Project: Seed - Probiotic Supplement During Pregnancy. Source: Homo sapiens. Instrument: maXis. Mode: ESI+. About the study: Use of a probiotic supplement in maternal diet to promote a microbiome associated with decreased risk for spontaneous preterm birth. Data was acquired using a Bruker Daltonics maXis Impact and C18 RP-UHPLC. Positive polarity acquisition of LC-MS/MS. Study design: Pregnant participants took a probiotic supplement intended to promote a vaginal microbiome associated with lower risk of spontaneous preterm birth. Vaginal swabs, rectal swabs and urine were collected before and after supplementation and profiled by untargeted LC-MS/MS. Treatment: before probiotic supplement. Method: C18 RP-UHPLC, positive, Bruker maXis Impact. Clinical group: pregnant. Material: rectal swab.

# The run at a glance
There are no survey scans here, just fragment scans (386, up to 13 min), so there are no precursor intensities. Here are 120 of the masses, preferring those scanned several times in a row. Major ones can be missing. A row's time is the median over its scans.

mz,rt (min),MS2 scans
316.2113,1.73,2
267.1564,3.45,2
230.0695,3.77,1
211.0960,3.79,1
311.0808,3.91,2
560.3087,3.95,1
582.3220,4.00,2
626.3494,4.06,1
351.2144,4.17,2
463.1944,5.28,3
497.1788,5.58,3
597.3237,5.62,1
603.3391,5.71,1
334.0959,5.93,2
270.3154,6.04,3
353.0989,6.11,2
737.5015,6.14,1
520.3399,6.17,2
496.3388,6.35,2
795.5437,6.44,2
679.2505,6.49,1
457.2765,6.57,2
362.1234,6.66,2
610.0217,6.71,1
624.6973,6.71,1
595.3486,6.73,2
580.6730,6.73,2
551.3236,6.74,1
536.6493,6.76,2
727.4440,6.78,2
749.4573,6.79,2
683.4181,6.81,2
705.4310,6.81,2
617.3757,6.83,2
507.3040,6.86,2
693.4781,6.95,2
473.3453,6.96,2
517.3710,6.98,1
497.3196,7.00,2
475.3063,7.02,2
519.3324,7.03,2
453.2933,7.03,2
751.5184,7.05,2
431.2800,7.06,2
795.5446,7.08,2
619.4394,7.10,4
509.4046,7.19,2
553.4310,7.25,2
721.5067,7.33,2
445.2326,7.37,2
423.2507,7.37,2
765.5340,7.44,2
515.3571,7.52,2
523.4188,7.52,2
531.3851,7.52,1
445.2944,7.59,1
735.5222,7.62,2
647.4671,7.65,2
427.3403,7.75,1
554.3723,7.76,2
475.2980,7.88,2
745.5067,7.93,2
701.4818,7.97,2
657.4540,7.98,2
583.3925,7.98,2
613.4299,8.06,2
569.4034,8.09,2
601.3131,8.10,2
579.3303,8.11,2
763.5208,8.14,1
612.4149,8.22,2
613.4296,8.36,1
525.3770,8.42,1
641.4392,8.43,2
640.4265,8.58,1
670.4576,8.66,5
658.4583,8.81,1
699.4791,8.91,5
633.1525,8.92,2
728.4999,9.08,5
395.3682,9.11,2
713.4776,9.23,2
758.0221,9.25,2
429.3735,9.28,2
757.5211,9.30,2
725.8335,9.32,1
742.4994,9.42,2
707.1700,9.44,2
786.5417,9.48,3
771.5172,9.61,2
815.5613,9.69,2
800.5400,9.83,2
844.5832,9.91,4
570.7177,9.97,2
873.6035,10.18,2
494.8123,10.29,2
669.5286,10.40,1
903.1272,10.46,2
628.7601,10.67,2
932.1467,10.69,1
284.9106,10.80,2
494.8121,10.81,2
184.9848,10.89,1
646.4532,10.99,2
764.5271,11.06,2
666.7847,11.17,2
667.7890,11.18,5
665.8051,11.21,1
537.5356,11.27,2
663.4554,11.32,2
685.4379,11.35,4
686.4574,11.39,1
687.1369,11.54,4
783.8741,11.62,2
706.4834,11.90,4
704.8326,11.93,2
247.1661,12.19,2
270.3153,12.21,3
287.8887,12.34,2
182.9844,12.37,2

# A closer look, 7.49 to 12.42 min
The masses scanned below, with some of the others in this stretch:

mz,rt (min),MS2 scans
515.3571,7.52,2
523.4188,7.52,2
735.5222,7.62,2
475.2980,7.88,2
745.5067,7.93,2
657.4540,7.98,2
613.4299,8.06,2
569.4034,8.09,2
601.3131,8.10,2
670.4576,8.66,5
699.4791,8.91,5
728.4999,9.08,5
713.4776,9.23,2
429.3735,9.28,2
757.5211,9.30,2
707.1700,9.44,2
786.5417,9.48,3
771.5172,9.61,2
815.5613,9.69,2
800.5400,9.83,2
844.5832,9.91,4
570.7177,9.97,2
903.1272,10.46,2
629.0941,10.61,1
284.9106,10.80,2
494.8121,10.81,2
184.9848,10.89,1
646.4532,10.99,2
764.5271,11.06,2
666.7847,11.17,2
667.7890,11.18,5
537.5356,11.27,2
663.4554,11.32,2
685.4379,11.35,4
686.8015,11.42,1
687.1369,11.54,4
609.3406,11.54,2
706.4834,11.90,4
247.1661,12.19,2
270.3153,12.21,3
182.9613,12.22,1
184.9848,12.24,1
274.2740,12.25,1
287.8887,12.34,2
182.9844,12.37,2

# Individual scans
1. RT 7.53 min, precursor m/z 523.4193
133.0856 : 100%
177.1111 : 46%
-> Best ion formula, uncertain: C28H59O8+.

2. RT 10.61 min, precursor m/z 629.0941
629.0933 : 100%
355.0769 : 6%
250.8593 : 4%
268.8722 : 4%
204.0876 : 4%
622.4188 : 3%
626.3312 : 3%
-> Likely siloxane background ion. This scan alone may not settle the call.

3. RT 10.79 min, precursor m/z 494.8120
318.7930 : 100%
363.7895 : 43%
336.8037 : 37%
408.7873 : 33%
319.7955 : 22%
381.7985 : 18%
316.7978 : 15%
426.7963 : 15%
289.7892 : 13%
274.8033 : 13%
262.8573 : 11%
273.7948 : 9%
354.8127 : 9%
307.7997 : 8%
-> Likely inorganic or metal-containing ion.

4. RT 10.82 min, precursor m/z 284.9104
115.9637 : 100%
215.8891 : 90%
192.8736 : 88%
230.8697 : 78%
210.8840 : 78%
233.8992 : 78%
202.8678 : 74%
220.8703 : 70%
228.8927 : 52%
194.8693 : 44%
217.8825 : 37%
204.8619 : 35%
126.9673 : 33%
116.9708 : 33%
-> Likely inorganic or metal-containing ion.

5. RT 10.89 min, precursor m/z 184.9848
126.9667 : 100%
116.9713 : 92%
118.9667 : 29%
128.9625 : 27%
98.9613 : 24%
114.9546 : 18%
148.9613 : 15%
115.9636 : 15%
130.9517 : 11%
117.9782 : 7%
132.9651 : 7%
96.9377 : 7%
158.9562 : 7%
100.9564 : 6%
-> Likely inorganic or metal-containing ion.

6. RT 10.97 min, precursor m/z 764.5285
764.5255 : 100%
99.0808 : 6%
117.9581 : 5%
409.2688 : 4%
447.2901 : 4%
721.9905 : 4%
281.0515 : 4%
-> Best ion formula, uncertain: C43H75NO8P+. This scan alone may not settle the call.
Assigned peaks: 764.5255 = C43H75NO8P+ precursor; 447.2901 = C23H44O6P+; 99.0808 = C6H11O+

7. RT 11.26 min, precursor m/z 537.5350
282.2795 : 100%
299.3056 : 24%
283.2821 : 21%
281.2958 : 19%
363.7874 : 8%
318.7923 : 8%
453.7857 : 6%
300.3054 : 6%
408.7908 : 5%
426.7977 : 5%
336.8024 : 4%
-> [M+H]+ of C34H68N2O2; a weak lead is N-[2-(hexadecanoylamino)ethyl]hexadecanamide, CCCCCCCCCCCCCCCC(=O)NCCNC(=O)CCCCCCCCCCCCCCC or something close to it. Class: Fatty Acyls. This scan alone may not settle the call.
Assigned peaks: 299.3056 = C18H39N2O+; 282.2795 = C18H36NO+; 281.2958 = C18H37N2+

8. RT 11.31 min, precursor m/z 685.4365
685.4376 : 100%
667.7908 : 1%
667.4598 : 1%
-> Ion formula C42H63NaO4P+; adduct and structure open. Another ion of the same compound would help confirm this.

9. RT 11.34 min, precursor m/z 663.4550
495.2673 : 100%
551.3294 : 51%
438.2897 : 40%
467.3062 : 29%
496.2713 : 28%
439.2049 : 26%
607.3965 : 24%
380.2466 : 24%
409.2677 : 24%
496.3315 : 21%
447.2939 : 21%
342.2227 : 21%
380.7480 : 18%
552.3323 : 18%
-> Tentatively Tris(2,4-di-tert-butylphenyl)phosphate, CC(C)(C)c1ccc(OP(=O)(Oc2ccc(C(C)(C)C)cc2C(C)(C)C)Oc2ccc(C(C)(C)C)cc2C(C)(C)C)c(C(C)(C)C)c1 (C42H63O4P, [M+H]+).
Structure candidates for C42H63O4P [M+H]+, most likely first: Tris(2,4-di-tert-butylphenyl)phosphate, CC(C)(C)c1ccc(OP(=O)(Oc2ccc(C(C)(C)C)cc2C(C)(C)C)Oc2ccc(C(C)(C)C)cc2C(C)(C)C)c(C(C)(C)C)c1: 55%; tris(2,6-ditert-butylphenyl) phosphate, CC(C)(C)c1cccc(C(C)(C)C)c1OP(=O)(Oc1c(C(C)(C)C)cccc1C(C)(C)C)Oc1c(C(C)(C)C)cccc1C(C)(C)C: 10%; tris(3,5-ditert-butylphenyl) phosphate, CC(C)(C)c1cc(OP(=O)(Oc2cc(C(C)(C)C)cc(C(C)(C)C)c2)Oc2cc(C(C)(C)C)cc(C(C)(C)C)c2)cc(C(C)(C)C)c1: 4%; tris(3,4-ditert-butylphenyl) phosphate, CC(C)(C)c1ccc(OP(=O)(Oc2ccc(C(C)(C)C)c(C(C)(C)C)c2)Oc2ccc(C(C)(C)C)c(C(C)(C)C)c2)cc1C(C)(C)C: 3%; none of these: 28%
Assigned peaks: 607.3965 = C38H56O4P+ loss of C4H8; 551.3294 = C34H48O4P+ loss of C8H16; 495.2673 = C30H40O4P+ loss of C12H24; 439.2049 = C26H32O4P+

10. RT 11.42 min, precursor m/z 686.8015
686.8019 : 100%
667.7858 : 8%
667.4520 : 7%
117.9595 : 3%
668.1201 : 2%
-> Likely inorganic or metal-containing ion. This scan alone may not settle the call.

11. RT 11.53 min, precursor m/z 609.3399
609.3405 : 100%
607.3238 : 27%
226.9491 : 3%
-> Best ion formula, uncertain: C34H50NaO8+. This scan alone may not settle the call.

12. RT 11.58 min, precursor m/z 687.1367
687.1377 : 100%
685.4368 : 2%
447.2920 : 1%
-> Likely inorganic or metal-containing ion. This scan alone may not settle the call.

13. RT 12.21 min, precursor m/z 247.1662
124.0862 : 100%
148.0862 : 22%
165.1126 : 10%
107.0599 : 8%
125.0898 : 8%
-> Best ion formula, uncertain: C12H19N6+.
Assigned peaks: 165.1126 = C8H13N4+ loss of C4H6N2; 148.0862 = C8H10N3+ loss of C4H9N3; 124.0862 = C6H10N3+ loss of C6H9N3; 107.0599 = C6H7N2+ loss of C6H12N4

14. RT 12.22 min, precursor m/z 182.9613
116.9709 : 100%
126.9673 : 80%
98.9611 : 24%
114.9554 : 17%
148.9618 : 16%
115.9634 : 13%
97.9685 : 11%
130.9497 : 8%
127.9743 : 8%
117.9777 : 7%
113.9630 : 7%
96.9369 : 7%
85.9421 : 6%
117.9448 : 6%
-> Likely inorganic or metal-containing ion.

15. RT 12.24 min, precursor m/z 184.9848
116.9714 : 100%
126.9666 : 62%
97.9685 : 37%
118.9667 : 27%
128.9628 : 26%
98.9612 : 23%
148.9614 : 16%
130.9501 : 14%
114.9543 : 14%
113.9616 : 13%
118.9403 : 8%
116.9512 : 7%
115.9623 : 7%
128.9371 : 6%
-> Likely inorganic or metal-containing ion.

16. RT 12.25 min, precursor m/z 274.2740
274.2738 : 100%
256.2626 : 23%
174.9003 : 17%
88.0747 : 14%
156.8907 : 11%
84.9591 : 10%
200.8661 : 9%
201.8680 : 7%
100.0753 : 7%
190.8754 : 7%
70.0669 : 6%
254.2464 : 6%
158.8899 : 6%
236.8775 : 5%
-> Ion formula C16H36NO2+; adduct and structure open.

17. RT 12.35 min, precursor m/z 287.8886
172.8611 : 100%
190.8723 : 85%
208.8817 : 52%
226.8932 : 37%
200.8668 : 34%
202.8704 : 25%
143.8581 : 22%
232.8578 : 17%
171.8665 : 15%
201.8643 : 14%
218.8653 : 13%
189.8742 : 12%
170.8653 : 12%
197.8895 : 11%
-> Likely inorganic or metal-containing ion.

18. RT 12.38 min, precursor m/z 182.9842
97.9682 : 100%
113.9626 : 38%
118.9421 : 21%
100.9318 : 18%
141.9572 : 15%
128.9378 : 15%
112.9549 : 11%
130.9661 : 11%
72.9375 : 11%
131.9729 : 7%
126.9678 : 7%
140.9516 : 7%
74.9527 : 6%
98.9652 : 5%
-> Likely inorganic or metal-containing ion.

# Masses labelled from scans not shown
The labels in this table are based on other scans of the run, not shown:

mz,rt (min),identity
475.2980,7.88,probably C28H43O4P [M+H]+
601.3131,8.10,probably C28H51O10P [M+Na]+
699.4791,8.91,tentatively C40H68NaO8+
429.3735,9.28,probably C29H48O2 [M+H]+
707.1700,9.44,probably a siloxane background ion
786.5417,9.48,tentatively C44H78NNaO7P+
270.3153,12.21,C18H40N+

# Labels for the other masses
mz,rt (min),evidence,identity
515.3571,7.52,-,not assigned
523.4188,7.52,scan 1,tentatively C28H59O8+
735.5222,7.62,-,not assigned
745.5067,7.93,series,"probably an ethoxylated polymer, one of a series with steps of C2H4O"
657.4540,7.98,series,"probably an ethoxylated polymer, one of a series with steps of C2H4O"
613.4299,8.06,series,"probably an ethoxylated polymer, one of a series with steps of C2H4O"
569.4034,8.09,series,"probably an ethoxylated polymer, one of a series with steps of C2H4O"
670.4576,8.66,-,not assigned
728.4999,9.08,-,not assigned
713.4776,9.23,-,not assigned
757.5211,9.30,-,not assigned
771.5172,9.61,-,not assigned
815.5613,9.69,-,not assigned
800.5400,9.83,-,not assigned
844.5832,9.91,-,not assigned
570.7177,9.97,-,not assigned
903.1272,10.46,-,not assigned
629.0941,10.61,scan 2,probably a siloxane background ion
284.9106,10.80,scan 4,probably an inorganic or metal-containing ion
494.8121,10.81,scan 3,probably an inorganic or metal-containing ion
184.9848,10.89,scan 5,probably an inorganic or metal-containing ion
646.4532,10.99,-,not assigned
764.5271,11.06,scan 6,tentatively C43H75NO8P+
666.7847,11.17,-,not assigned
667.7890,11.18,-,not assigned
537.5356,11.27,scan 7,"tentatively N-[2-(hexadecanoylamino)ethyl]hexadecanamide or an isomer, C34H68N2O2 [M+H]+, usually a lab contaminant"
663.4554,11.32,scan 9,"tentatively Tris(2,4-di-tert-butylphenyl)phosphate, C42H63O4P [M+H]+, usually a lab contaminant"
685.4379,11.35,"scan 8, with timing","probably [M+Na]+ of the molecule that gives 663.4554 (tentatively Tris(2,4-di-tert-butylphenyl)phosphate), usually a lab contaminant"
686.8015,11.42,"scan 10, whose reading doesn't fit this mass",not assigned
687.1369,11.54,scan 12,probably an inorganic or metal-containing ion
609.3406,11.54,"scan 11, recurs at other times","tentatively C34H50NaO8+ (perhaps background, or a peak's tail)"
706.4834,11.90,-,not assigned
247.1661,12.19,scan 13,tentatively C12H19N6+
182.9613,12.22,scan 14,probably an inorganic or metal-containing ion
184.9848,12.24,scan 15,probably an inorganic or metal-containing ion
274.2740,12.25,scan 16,probably C16H36NO2+
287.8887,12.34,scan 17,probably an inorganic or metal-containing ion
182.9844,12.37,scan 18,probably an inorganic or metal-containing ion

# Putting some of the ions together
- At 11.32 min, 2 masses probably come from one molecule, tentatively Tris(2,4-di-tert-butylphenyl)phosphate (C42H63O4P), usually a lab contaminant: 663.4554 [M+H]+ and 685.4379 [M+Na]+.